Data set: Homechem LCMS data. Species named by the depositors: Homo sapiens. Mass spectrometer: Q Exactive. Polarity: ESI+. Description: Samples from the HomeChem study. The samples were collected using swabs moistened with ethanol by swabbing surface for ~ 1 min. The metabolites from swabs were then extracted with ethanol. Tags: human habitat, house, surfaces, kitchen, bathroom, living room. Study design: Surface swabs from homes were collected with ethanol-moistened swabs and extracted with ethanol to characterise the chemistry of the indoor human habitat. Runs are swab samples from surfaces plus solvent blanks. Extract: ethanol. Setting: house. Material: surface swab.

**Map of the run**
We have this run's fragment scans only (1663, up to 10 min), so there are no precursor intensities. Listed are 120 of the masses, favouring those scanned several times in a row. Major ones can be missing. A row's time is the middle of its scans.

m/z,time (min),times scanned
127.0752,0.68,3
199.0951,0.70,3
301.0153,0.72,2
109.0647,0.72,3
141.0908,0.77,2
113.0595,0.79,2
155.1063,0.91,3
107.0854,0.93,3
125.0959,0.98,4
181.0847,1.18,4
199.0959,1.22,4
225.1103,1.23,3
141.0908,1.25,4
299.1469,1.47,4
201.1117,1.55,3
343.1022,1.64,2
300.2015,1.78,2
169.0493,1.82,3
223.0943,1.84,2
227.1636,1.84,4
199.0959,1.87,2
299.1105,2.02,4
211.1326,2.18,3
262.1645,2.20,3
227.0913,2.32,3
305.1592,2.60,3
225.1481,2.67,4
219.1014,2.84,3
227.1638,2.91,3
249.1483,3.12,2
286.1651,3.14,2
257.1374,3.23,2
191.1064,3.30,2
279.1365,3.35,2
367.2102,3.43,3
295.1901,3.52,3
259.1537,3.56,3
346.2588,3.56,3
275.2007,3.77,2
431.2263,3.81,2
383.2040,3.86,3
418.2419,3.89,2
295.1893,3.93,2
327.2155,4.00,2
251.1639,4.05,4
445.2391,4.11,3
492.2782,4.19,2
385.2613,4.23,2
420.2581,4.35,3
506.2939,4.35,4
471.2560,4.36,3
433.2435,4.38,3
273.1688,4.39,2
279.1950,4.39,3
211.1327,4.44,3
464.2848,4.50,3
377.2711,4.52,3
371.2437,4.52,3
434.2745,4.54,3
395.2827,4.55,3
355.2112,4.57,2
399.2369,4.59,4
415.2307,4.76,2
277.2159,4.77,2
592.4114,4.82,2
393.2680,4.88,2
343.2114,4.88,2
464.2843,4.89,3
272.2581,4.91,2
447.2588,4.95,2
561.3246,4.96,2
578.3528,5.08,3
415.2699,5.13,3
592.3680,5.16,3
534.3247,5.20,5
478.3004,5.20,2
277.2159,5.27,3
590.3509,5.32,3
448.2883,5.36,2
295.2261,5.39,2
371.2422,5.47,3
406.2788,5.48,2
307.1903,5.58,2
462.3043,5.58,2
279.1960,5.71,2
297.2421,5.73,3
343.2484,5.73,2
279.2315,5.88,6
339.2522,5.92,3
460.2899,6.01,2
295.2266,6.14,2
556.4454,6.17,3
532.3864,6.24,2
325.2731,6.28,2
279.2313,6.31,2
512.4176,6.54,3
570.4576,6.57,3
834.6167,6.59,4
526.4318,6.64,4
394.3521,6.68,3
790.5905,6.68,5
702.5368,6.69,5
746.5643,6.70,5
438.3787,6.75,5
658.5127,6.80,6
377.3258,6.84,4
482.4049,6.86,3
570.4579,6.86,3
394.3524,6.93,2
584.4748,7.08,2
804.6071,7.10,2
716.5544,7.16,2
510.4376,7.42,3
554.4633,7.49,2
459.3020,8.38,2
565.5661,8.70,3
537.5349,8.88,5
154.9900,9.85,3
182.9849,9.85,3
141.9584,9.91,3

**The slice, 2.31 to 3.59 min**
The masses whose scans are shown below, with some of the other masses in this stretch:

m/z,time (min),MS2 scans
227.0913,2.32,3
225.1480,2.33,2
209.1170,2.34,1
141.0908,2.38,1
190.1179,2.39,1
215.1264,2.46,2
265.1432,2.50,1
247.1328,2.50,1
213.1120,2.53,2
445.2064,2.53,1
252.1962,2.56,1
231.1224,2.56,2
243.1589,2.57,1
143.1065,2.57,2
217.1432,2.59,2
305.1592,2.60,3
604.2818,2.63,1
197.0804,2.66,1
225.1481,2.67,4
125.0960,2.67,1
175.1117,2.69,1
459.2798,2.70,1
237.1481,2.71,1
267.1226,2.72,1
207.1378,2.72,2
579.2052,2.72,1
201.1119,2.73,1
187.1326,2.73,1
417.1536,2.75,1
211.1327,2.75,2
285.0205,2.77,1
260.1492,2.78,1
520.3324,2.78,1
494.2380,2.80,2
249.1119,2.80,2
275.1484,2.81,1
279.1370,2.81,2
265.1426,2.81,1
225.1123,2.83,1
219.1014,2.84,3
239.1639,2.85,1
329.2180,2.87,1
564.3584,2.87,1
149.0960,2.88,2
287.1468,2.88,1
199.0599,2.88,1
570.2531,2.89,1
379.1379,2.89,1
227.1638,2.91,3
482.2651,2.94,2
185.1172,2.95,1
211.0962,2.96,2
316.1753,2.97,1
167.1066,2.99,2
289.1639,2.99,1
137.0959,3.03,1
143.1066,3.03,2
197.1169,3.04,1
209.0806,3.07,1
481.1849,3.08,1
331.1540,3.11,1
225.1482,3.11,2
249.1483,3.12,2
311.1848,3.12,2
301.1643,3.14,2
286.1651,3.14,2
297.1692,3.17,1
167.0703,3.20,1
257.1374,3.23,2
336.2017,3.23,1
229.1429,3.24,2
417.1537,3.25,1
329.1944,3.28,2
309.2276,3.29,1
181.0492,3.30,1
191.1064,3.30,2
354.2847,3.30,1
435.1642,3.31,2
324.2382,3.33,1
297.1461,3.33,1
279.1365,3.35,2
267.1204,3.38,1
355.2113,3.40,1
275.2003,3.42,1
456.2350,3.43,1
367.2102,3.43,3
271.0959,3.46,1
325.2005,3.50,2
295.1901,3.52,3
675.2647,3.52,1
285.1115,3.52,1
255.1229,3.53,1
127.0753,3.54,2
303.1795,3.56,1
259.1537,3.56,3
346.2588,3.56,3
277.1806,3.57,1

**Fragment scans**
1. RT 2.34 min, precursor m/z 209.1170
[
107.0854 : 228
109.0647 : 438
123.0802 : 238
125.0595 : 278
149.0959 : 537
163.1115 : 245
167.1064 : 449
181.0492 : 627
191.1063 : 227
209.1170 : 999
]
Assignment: Composition C12H17O3+; not identified further.
Annotated peaks: 209.1170: precursor; 191.1063: C12H15O2+ (loss of H2O); 167.1064: C10H15O2+ (loss of C2H2O); 163.1115: C11H15O+ (loss of CH2O2); 149.0959: C10H13O+ (loss of C2H4O2); 125.0595: C7H9O2+ (loss of C5H8O); 109.0647: C7H9O+; 107.0854: C8H11+

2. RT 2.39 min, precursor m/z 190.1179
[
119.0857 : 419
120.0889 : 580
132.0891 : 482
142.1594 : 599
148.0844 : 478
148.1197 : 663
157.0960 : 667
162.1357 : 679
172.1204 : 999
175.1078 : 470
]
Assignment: No formula scored well. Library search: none.

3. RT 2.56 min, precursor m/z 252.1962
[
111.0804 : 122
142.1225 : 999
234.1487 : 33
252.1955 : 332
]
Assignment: Composition C15H26NO2+; not identified further.
Annotated peaks: 252.1955: precursor; 142.1225: C8H16NO+; 111.0804: C7H11O+

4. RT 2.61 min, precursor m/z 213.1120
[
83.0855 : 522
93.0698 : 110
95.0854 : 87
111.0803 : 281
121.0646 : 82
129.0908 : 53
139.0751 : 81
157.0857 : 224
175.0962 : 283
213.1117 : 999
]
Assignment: Composition C11H17O4+; not identified further.
Annotated peaks: 213.1117: precursor; 175.0962: C8H15O4+ (loss of C3H2); 157.0857: C8H13O3+ (loss of C3H4O); 139.0751: C8H11O2+ (loss of C3H6O2); 129.0908: C7H13O2+ (loss of C4H4O2); 121.0646: C8H9O+ (loss of C3H8O3); 111.0803: C7H11O+; 95.0854: C7H11+; 93.0698: C7H9+; 83.0855: C6H11+

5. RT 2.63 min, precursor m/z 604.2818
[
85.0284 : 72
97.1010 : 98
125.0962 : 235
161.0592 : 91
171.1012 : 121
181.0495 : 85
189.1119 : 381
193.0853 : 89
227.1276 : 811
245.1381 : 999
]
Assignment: C24H46NO16+; most likely C24H42O16 as [M+NH4]+. No structure assigned.
Annotated peaks: 245.1381: C12H21O5+; 227.1276: C12H19O4+; 193.0853: C11H13O3+; 189.1119: C9H17O4+; 181.0495: C9H9O4+; 171.1012: C9H15O3+; 161.0592: C10H9O2+; 97.1010: C7H13+; 85.0284: C4H5O2+

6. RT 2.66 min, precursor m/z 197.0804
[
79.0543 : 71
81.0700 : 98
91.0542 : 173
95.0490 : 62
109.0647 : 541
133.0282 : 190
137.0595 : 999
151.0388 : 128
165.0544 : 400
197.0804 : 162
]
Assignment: Composition C10H13O4+; not identified further.
Annotated peaks: 197.0804: precursor; 165.0544: C9H9O3+ (loss of CH4O); 151.0388: C8H7O3+ (loss of C2H6O); 137.0595: C8H9O2+ (loss of C2H4O2); 133.0282: C8H5O2+; 109.0647: C7H9O+ (loss of C3H4O3); 95.0490: C6H7O+; 91.0542: C7H7+; 81.0700: C6H9+; 79.0543: C6H7+

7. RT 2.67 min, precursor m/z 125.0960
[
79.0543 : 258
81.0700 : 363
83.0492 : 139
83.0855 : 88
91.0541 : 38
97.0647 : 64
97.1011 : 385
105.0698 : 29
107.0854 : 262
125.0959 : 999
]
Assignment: Composition C8H13O+; not identified further. Possibly formed in the source.
Annotated peaks: 107.0854: C8H11+ (loss of H2O); 97.1011: C7H13+ (loss of CO); 97.0647: C6H9O+ (loss of C2H4); 91.0541: C7H7+; 83.0855: C6H11+ (loss of C2H2O); 83.0492: C5H7O+ (loss of C3H6); 81.0700: C6H9+ (loss of C2H4O); 79.0543: C6H7+ (loss of C2H6O)

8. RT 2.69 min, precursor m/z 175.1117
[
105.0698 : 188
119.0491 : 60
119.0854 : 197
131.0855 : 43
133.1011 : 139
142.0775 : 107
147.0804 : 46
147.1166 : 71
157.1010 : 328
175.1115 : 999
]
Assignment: Composition C12H15O+; not identified further.
Annotated peaks: 175.1115: precursor; 157.1010: C12H13+ (loss of H2O); 147.1166: C11H15+ (loss of CO); 147.0804: C10H11O+ (loss of C2H4); 142.0775: C11H10+•; 133.1011: C10H13+ (loss of C2H2O); 131.0855: C10H11+ (loss of C2H4O); 119.0854: C9H11+ (loss of C3H4O); 119.0491: C8H7O+ (loss of C4H8); 105.0698: C8H9+ (loss of C4H6O)

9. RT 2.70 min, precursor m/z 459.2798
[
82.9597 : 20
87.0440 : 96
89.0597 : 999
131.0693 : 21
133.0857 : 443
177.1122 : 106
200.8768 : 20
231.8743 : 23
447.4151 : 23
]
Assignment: C20H42O11, seen as [M+H]+; assigned to decaethylene glycol, OCCOCCOCCOCCOCCOCCOCCOCCOCCOCCO. Class: Organooxygen compounds.
Chance of each structure for C20H42O11 [M+H]+: decaethylene glycol, OCCOCCOCCOCCOCCOCCOCCOCCOCCOCCO: 0.91; something else: 0.09
Annotated peaks: 177.1122: C8H17O4+ from *CCOCCOCCOCCO; 133.0857: C6H13O3+ from *CCOCCOCCO; 89.0597: C4H9O2+ from *CCOCCO; 87.0440: C4H7O2+

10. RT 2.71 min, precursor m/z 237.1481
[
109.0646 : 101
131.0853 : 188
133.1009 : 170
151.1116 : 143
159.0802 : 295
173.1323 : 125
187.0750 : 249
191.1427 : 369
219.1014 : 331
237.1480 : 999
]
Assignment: Composition C14H21O3+; not identified further.
Annotated peaks: 237.1480: precursor; 191.1427: C13H19O+ (loss of CH2O2); 173.1323: C13H17+ (loss of CH2O2 + H2O); 159.0802: C11H11O+; 151.1116: C10H15O+ (loss of C4H6O2); 133.1009: C10H13+; 131.0853: C10H11+; 109.0646: C7H9O+

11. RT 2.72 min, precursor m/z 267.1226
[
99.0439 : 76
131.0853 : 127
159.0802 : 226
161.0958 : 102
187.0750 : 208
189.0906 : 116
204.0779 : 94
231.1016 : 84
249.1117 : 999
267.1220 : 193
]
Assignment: C14H19O5+; most likely C14H18O5 as [M+H]+. No structure assigned.
Annotated peaks: 267.1220: precursor; 249.1117: C14H17O4+ (loss of H2O); 231.1016: C14H15O3+ (loss of 2 H2O); 189.0906: C12H13O2+ (loss of C2H6O3); 187.0750: C12H11O2+; 161.0958: C11H13O+; 159.0802: C11H11O+; 131.0853: C10H11+; 99.0439: C5H7O2+

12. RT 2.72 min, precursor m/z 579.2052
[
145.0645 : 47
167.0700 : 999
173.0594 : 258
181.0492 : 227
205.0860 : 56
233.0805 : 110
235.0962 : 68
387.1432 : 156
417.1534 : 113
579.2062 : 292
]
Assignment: Composition C28H35O13+; not identified further. Class: Lignan glycosides.
Chance of each structure for C28H36O14 [M+H-H2O]+: COc1cc(C2OCC3(OC4OC(CO)C(O)C(O)C4O)C(c4cc(OC)c(O)c(OC)c4)OCC23)cc(OC)c1O: 0.15; something else: 0.85
Annotated peaks: 579.2062: precursor; 417.1534: C22H25O8+; 387.1432: C21H23O7+; 235.0962: C13H15O4+; 233.0805: C13H13O4+; 205.0860: C12H13O3+; 181.0492: C9H9O4+; 173.0594: C11H9O2+; 167.0700: C9H11O3+; 145.0645: C10H9O+

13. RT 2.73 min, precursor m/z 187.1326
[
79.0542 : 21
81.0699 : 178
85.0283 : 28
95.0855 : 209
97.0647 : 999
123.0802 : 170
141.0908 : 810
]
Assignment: C10H19O3+; most likely C10H18O3 as [M+H]+. No structure assigned.
Chance of each structure for C10H18O3 [M+H]+: ethyl 3-(oxan-3-yl)propanoate, CCOC(=O)CCC1CCCOC1: 0.09; ethyl 2-(2-methyloxan-4-yl)acetate, CCOC(=O)CC1CCOC(C)C1: 0.04; something else: 0.87
Annotated peaks: 141.0908: C8H13O2+ (loss of C2H6O); 97.0647: C6H9O+ (loss of C4H10O2); 95.0855: C7H11+ (loss of C3H8O3); 81.0699: C6H9+

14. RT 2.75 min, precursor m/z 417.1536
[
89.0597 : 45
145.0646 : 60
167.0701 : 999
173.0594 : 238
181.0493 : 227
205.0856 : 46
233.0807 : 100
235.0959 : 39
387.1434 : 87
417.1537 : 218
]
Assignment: Composition C22H25O8+; not identified further.
Annotated peaks: 417.1537: precursor; 387.1434: C21H23O7+ (loss of CH2O); 233.0807: C13H13O4+; 205.0856: C12H13O3+; 181.0493: C9H9O4+; 173.0594: C11H9O2+; 167.0701: C9H11O3+; 145.0646: C10H9O+; 89.0597: C4H9O2+

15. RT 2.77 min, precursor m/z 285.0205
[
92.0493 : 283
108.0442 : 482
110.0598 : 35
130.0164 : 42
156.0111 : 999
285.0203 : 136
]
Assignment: [M+H]+, C10H9ClN4O2S, c1(N)ccc(S(=O)(=O)Nc2ccc(Cl)nn2)cc1, Sulfachloropyridazine [level 2]. Belongs to Benzenoids > Benzene and substituted derivatives.
Annotated peaks: 285.0203: precursor; 156.0111: C6H6NO2S+ from *S(=O)(=O)c1ccc(N)cc1; 130.0164: C4H5ClN3+ from *Nc1ccc(Cl)nn1; 110.0598: C6H8NO+; 108.0442: C6H6NO+; 92.0493: C6H6N+ from *c1ccc(N)cc1

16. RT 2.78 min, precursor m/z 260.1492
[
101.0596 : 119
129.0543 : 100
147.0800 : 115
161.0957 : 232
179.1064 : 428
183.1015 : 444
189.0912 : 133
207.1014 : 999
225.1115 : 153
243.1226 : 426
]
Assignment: C12H22NO5+; most likely C12H18O5 as [M+NH4]+. No structure assigned.
Chance of each structure for C12H18O5 [M+NH4]+: O=C(O)CC1CCC2OC3CC2(CCC3O)O1: 0.09; 8-hydroxy-2,7-dimethyldeca-2,4-dienedioic acid, CC(=CC=CCC(C)C(O)CC(=O)O)C(=O)O: 0.04; something else: 0.87
Annotated peaks: 243.1226: C12H19O5+ (loss of NH3); 225.1115: C12H17O4+ (loss of H2O + NH3); 207.1014: C12H15O3+ (loss of 2 H2O + NH3); 189.0912: C12H13O2+; 183.1015: C10H15O3+ (loss of C2H7NO2); 179.1064: C11H15O2+; 161.0957: C11H13O+; 147.0800: C10H11O+; 129.0543: C6H9O3+; 101.0596: C5H9O2+

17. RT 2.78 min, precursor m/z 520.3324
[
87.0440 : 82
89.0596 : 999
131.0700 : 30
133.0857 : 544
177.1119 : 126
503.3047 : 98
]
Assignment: Putatively undecaethylene glycol (C22H46O12, [M+NH4]+): OCCOCCOCCOCCOCCOCCOCCOCCOCCOCCOCCO Stereochemistry is not determined.
Annotated peaks: 503.3047: C22H47O12+ (loss of NH3); 177.1119: C8H17O4+ from *CCOCCOCCOCCO; 133.0857: C6H13O3+ from *CCOCCOCCO; 131.0700: C6H11O3+; 89.0596: C4H9O2+ from *CCOCCO; 87.0440: C4H7O2+

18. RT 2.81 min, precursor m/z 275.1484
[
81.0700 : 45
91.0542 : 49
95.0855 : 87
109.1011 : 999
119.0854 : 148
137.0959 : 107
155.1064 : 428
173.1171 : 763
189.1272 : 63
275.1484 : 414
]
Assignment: Best ion formula, uncertain: C13H23O6+.
Annotated peaks: 275.1484: precursor; 173.1171: C9H17O3+; 155.1064: C9H15O2+; 137.0959: C9H13O+; 119.0854: C9H11+; 109.1011: C8H13+; 95.0855: C7H11+; 91.0542: C7H7+; 81.0700: C6H9+

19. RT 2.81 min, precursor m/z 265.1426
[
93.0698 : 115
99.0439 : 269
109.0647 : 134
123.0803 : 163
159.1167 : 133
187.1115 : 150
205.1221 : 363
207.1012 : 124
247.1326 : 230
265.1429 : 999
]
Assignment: Composition C15H21O4+; not identified further.
Annotated peaks: 265.1429: precursor; 247.1326: C15H19O3+ (loss of H2O); 207.1012: C12H15O3+ (loss of C3H6O); 205.1221: C13H17O2+ (loss of C2H4O2); 187.1115: C13H15O+ (loss of C2H6O3); 159.1167: C12H15+; 109.0647: C7H9O+; 99.0439: C5H7O2+; 93.0698: C7H9+

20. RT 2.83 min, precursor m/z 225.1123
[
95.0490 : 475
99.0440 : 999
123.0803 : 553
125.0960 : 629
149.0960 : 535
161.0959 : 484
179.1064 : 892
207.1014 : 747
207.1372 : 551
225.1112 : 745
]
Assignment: Appears at about the same time as scan 16, and together they fit one molecule, C12H18O5, as [M+NH4]+ there and [M+H-H2O]+ here. That would make the ion C12H17O4+.
Annotated peaks: 225.1112: precursor; 207.1014: C12H15O3+ (loss of H2O); 179.1064: C11H15O2+ (loss of CH2O2); 161.0959: C11H13O+ (loss of CH2O2 + H2O); 149.0960: C10H13O+ (loss of C2H4O3); 99.0440: C5H7O2+; 95.0490: C6H7O+

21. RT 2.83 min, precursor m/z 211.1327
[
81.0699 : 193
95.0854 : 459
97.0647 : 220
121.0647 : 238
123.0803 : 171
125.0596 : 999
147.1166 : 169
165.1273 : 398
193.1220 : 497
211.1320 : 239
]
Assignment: Composition C12H19O3+; not identified further.
Chance of each structure for C12H18O3 [M+H]+: Pestatheranone A, CCCC(=O)CCCC1=C(C)C(=O)OC1: 0.16; something else: 0.84
Annotated peaks: 211.1320: precursor; 193.1220: C12H17O2+ (loss of H2O); 165.1273: C11H17O+ (loss of CH2O2); 147.1166: C11H15+ (loss of CH2O2 + H2O); 125.0596: C7H9O2+ (loss of C5H10O); 121.0647: C8H9O+ (loss of C4H10O2); 97.0647: C6H9O+; 95.0854: C7H11+; 81.0699: C6H9+

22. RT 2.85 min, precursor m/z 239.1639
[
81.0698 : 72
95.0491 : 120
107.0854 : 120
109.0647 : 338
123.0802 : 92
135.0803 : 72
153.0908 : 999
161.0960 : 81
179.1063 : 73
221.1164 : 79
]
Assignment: Composition C14H23O3+; not identified further.
Annotated peaks: 179.1063: C11H15O2+ (loss of C3H8O); 161.0960: C11H13O+; 153.0908: C9H13O2+ (loss of C5H10O); 109.0647: C7H9O+; 107.0854: C8H11+; 95.0491: C6H7O+; 81.0698: C6H9+

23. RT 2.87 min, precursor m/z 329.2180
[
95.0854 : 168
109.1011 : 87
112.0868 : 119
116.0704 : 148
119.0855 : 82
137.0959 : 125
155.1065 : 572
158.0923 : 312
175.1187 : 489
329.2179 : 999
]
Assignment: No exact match. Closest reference: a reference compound, CCCC=CC(=O)NC(CCCNC(=N)N)C(=O)O ([M+H]+ 271.1765), shifted by +58.0419 (+C3H6O). 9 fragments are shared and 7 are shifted. Likely C15H28N4O4, observed as [M+H]+. The scaffold is a hypothesis.
Annotated peaks: 329.2179: precursor; 175.1187: C6H15N4O2+; 158.0923: C6H12N3O2+; 155.1065: C9H15O2+; 137.0959: C9H13O+; 116.0704: C5H10NO2+; 112.0868: C5H10N3+

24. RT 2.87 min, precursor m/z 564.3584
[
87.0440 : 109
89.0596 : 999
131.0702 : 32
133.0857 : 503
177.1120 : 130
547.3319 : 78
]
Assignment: [M+NH4]+ of dodecaethylene glycol (C24H50O13); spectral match. OCCOCCOCCOCCOCCOCCOCCOCCOCCOCCOCCOCCO Isomers are not excluded.
Annotated peaks: 547.3319: C24H51O13+ (loss of NH3); 177.1120: C8H17O4+ from *CCOCCOCCOCCO; 133.0857: C6H13O3+ from *CCOCCOCCO; 131.0702: C6H11O3+; 89.0596: C4H9O2+ from *CCOCCO; 87.0440: C4H7O2+

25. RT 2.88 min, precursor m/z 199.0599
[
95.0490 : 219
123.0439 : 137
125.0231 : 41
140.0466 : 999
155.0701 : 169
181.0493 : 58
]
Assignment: C9H10O5, seen as [M+H]+. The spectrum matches Syringic acid, COc1cc(C(=O)O)cc(OC)c1O (MSI level 2).
Annotated peaks: 181.0493: C9H9O4+ (loss of H2O); 155.0701: C8H11O3+ (loss of CO2); 140.0466: C7H8O3+•; 125.0231: C6H5O3+ (loss of C3H6O2); 123.0439: C7H7O2+ (loss of C2H4O3); 95.0490: C6H7O+

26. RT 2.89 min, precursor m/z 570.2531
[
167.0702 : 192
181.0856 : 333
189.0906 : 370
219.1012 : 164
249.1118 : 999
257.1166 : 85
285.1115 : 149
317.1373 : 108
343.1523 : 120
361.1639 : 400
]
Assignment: C27H40NO12+; most likely C27H36O12 as [M+NH4]+. No structure assigned.
Annotated peaks: 361.1639: C20H25O6+; 343.1523: C20H23O5+; 317.1373: C18H21O5+; 285.1115: C17H17O4+; 257.1166: C16H17O3+; 249.1118: C14H17O4+; 219.1012: C13H15O3+; 189.0906: C12H13O2+; 181.0856: C10H13O3+; 167.0702: C9H11O3+

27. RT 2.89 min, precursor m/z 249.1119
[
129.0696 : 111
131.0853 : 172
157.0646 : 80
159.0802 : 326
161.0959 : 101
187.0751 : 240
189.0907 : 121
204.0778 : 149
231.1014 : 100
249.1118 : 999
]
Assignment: Appears at about the same time as scan 11, and together they fit one molecule, C14H18O5, as [M+H]+ there and [M+H-H2O]+ here. The ion is then C14H17O4+.
Annotated peaks: 249.1118: precursor; 231.1014: C14H15O3+ (loss of H2O); 204.0778: C12H12O3+•; 189.0907: C12H13O2+ (loss of C2H4O2); 187.0751: C12H11O2+ (loss of C2H6O2); 161.0959: C11H13O+ (loss of C3H4O3); 159.0802: C11H11O+ (loss of C3H6O3); 157.0646: C11H9O+ (loss of C3H8O3); 131.0853: C10H11+; 129.0696: C10H9+

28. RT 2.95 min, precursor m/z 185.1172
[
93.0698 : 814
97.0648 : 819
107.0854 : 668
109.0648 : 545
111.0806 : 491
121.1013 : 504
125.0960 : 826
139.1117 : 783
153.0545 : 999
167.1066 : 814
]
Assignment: C10H17O3+; most likely C10H16O3 as [M+H]+. No structure assigned.
Annotated peaks: 167.1066: C10H15O2+ (loss of H2O); 139.1117: C9H15O+ (loss of CH2O2); 111.0806: C7H11O+ (loss of C3H6O2); 109.0648: C7H9O+ (loss of C3H8O2); 107.0854: C8H11+ (loss of C2H6O3); 97.0648: C6H9O+ (loss of C4H8O2); 93.0698: C7H9+ (loss of C3H8O3)

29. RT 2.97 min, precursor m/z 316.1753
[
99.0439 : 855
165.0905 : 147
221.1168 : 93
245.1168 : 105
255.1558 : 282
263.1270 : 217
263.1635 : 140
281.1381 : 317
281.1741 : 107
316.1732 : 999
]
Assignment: C15H26NO6+; most likely C15H22O6 as [M+NH4]+. No structure assigned.
Annotated peaks: 316.1732: precursor; 281.1381: C15H21O5+ (loss of H2O + NH3); 263.1270: C15H19O4+ (loss of 2 H2O + NH3); 245.1168: C15H17O3+; 221.1168: C13H17O3+; 165.0905: C10H13O2+; 99.0439: C5H7O2+

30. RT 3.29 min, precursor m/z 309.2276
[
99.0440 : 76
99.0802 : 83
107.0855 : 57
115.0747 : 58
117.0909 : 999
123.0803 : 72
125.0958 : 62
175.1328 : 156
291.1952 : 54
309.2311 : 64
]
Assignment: C15H33O6+; most likely C15H32O6 as [M+H]+. No structure assigned.
Annotated peaks: 175.1328: C9H19O3+; 117.0909: C6H13O2+; 115.0747: C6H11O2+; 107.0855: C8H11+; 99.0802: C6H11O+; 99.0440: C5H7O2+

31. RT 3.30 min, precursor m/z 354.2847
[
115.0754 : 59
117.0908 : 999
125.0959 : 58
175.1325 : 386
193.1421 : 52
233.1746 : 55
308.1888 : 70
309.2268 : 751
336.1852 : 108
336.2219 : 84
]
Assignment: C17H40NO6+; most likely C17H36O6 as [M+NH4]+. No structure assigned. Class: Organooxygen compounds.
Chance of each structure for C17H36O6 [M+NH4]+: CCOCC(C)OCC(C)OCC(C)OCC(C)OCC(C)O: 0.43; CCOC(C)COC(C)COC(C)COC(C)COC(C)CO: 0.11; CCOCCCOCCCOCCCOCCCOCCCO (in silico): 0.03; something else: 0.43
Annotated peaks: 309.2268: C15H33O6+ (loss of C2H7N); 193.1421: C9H21O4+; 175.1325: C9H19O3+; 117.0908: C6H13O2+; 115.0754: C6H11O2+

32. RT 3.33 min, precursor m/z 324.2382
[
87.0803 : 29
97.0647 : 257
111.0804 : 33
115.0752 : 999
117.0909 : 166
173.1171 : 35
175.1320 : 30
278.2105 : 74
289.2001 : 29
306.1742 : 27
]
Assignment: C15H34NO6+; most likely C15H30O6 as [M+NH4]+. No structure assigned.
Annotated peaks: 117.0909: C6H13O2+; 115.0752: C6H11O2+; 97.0647: C6H9O+

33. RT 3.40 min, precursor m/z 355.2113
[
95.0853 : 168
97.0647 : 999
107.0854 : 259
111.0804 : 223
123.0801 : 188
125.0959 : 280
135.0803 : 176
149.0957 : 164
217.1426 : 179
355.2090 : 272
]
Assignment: Best ion formula, uncertain: C19H31O6+. This ion alone may not settle the call.
Annotated peaks: 355.2090: precursor; 217.1426: C11H21O4+; 149.0957: C10H13O+; 111.0804: C7H11O+; 107.0854: C8H11+; 97.0647: C6H9O+; 95.0853: C7H11+

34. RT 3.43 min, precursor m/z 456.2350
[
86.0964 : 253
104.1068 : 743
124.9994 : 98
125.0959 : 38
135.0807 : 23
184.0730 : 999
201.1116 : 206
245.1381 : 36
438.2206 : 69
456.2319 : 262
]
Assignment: Level 3: related to LPC 10:0, with +CO2 (+43.9898 Da). (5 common, 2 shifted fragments) Ion C19H39NO9P+, neutral C19H38NO9P. Probably a carboxyl group added; the site is not known. The link is tentative.
Annotated peaks: 456.2319: precursor; 184.0730: C5H15NO4P+; 124.9994: C2H6O4P+; 104.1068: C5H14NO+; 86.0964: C5H12N+

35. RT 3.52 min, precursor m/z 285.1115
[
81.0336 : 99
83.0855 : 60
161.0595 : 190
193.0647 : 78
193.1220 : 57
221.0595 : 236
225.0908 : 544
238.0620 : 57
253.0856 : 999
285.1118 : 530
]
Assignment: Composition C17H17O4+; not identified further.
Chance of each structure for C17H18O5 [M+H-H2O]+: guaiacyl chalcone, COc1cc(C=CC(O)c2ccc(O)c(OC)c2)ccc1O: 0.40; something else: 0.60
Annotated peaks: 285.1118: precursor; 253.0856: C16H13O3+ (loss of CH4O); 225.0908: C15H13O2+ (loss of C2H4O2); 221.0595: C15H9O2+; 193.0647: C14H9O+ (loss of C3H8O3); 161.0595: C10H9O2+; 83.0855: C6H11+; 81.0336: C5H5O+

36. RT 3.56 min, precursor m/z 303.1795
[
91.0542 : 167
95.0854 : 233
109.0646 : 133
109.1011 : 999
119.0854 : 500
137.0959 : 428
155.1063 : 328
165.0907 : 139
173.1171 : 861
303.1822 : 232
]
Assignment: C15H27O6+; most likely C15H26O6 as [M+H]+. No structure assigned.
Annotated peaks: 303.1822: precursor; 173.1171: C9H17O3+; 165.0907: C10H13O2+; 155.1063: C9H15O2+; 137.0959: C9H13O+; 119.0854: C9H11+; 109.1011: C8H13+; 109.0646: C7H9O+; 95.0854: C7H11+; 91.0542: C7H7+

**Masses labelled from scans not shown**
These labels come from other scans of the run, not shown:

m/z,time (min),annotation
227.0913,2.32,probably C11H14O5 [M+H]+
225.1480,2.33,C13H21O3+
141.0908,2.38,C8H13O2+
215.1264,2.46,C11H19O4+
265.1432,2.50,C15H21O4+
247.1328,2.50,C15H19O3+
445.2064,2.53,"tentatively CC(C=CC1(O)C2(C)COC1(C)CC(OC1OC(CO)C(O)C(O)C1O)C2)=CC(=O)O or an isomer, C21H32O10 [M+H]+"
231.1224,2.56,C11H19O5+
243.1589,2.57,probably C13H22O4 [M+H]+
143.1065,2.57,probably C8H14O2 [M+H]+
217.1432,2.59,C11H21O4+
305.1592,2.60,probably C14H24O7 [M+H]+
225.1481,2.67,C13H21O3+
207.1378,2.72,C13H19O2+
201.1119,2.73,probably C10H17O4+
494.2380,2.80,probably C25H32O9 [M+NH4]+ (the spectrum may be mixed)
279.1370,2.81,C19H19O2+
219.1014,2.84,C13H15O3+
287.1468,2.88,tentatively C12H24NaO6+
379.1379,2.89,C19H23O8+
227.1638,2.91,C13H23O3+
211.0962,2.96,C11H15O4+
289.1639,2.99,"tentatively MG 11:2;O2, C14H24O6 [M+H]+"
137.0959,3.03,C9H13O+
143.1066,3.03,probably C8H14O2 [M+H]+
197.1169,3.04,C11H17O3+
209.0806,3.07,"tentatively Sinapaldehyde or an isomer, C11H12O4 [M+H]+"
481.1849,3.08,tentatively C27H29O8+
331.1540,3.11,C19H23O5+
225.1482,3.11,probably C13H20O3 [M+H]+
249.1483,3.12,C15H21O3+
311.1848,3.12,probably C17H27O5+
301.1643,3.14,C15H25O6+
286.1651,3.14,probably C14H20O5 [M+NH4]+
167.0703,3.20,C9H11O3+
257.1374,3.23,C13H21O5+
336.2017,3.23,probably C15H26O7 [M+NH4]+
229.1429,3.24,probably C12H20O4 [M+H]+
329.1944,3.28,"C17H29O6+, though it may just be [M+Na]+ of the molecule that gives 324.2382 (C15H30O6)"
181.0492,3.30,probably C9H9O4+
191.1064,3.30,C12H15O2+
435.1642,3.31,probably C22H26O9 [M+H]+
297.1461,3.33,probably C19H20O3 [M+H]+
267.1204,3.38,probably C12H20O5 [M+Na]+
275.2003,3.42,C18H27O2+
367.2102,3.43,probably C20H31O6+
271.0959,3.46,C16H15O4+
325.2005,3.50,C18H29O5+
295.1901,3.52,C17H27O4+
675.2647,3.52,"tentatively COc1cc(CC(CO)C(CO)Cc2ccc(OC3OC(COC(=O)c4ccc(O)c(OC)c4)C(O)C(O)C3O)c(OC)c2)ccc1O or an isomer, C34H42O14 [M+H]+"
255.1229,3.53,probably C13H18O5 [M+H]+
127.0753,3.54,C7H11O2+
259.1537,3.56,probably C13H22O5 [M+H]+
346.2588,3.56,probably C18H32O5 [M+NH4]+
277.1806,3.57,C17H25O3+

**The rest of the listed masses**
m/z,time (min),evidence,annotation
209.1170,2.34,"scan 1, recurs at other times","C12H17O3+ (perhaps background, or a peak's tail)"
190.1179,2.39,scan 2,unknown
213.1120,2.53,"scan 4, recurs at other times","C11H17O4+ (perhaps background, or a peak's tail)"
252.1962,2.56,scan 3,C15H26NO2+
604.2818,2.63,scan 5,probably C24H42O16 [M+NH4]+
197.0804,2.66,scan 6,C10H13O4+
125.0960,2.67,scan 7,C8H13O+
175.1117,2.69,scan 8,C12H15O+
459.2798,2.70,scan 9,"decaethylene glycol, C20H42O11 [M+H]+, usually a lab contaminant"
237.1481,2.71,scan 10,C14H21O3+
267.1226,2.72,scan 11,probably C14H18O5 [M+H]+
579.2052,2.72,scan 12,C28H35O13+
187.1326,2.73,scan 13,probably C10H18O3 [M+H]+
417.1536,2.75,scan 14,C22H25O8+
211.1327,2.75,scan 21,C12H19O3+
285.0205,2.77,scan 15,"putatively Sulfachloropyridazine, C10H9ClN4O2S [M+H]+, often an added standard"
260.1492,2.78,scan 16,probably C12H18O5 [M+NH4]+
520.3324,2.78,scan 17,"putatively undecaethylene glycol, C22H46O12 [M+NH4]+, usually a lab contaminant"
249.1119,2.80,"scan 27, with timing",probably [M+H-H2O]+ of the molecule that gives 267.1226 (C14H18O5)
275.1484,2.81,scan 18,tentatively C13H23O6+
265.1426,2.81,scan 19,C15H21O4+
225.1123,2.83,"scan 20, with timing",probably [M+H-H2O]+ of the molecule that gives 260.1492 (C12H18O5)
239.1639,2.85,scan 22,C14H23O3+
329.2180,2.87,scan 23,probably C15H28N4O4 [M+H]+
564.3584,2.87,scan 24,"putatively dodecaethylene glycol, C24H50O13 [M+NH4]+, usually a lab contaminant"
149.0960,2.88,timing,probably [M+H-2H2O]+ of the molecule that gives 185.1172 (C10H16O3)
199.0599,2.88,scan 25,"putatively Syringic acid, C9H10O5 [M+H]+"
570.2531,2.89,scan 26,probably C27H36O12 [M+NH4]+
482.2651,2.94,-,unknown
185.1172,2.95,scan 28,probably C10H16O3 [M+H]+
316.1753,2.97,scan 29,probably C15H22O6 [M+NH4]+
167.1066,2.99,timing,probably [M+H-H2O]+ of the molecule that gives 185.1172 (C10H16O3)
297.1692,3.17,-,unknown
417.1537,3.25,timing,probably [M+H-H2O]+ of the molecule that gives 435.1642 (C22H26O9)
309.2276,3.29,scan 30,probably C15H32O6 [M+H]+
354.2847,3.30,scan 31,probably C17H36O6 [M+NH4]+
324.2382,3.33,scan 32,probably C15H30O6 [M+NH4]+
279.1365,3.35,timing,probably [M+H-H2O]+ of the molecule that gives 297.1461 (C19H20O3)
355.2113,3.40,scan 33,tentatively C19H31O6+
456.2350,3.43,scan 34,C19H39NO9P+
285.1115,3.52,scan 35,C17H17O4+
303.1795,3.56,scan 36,probably C15H26O6 [M+H]+

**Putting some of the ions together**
- At 2.72 min, 2 masses probably come from one molecule, C14H18O5: 267.1226 [M+H]+ and 249.1119 [M+H-H2O]+.
- At 2.78 min, 2 masses probably come from one molecule, C12H18O5: 260.1492 [M+NH4]+ and 225.1123 [M+H-H2O]+.
- At 2.95 min, 3 masses probably come from one molecule, C10H16O3: 185.1172 [M+H]+, 167.1066 [M+H-H2O]+ and 149.0960 [M+H-2H2O]+.
- At 3.31 min, 2 masses probably come from one molecule, C22H26O9: 435.1642 [M+H]+ and 417.1537 [M+H-H2O]+.
- At 3.33 min, 2 masses probably come from one molecule, C19H20O3: 297.1461 [M+H]+ and 279.1365 [M+H-H2O]+.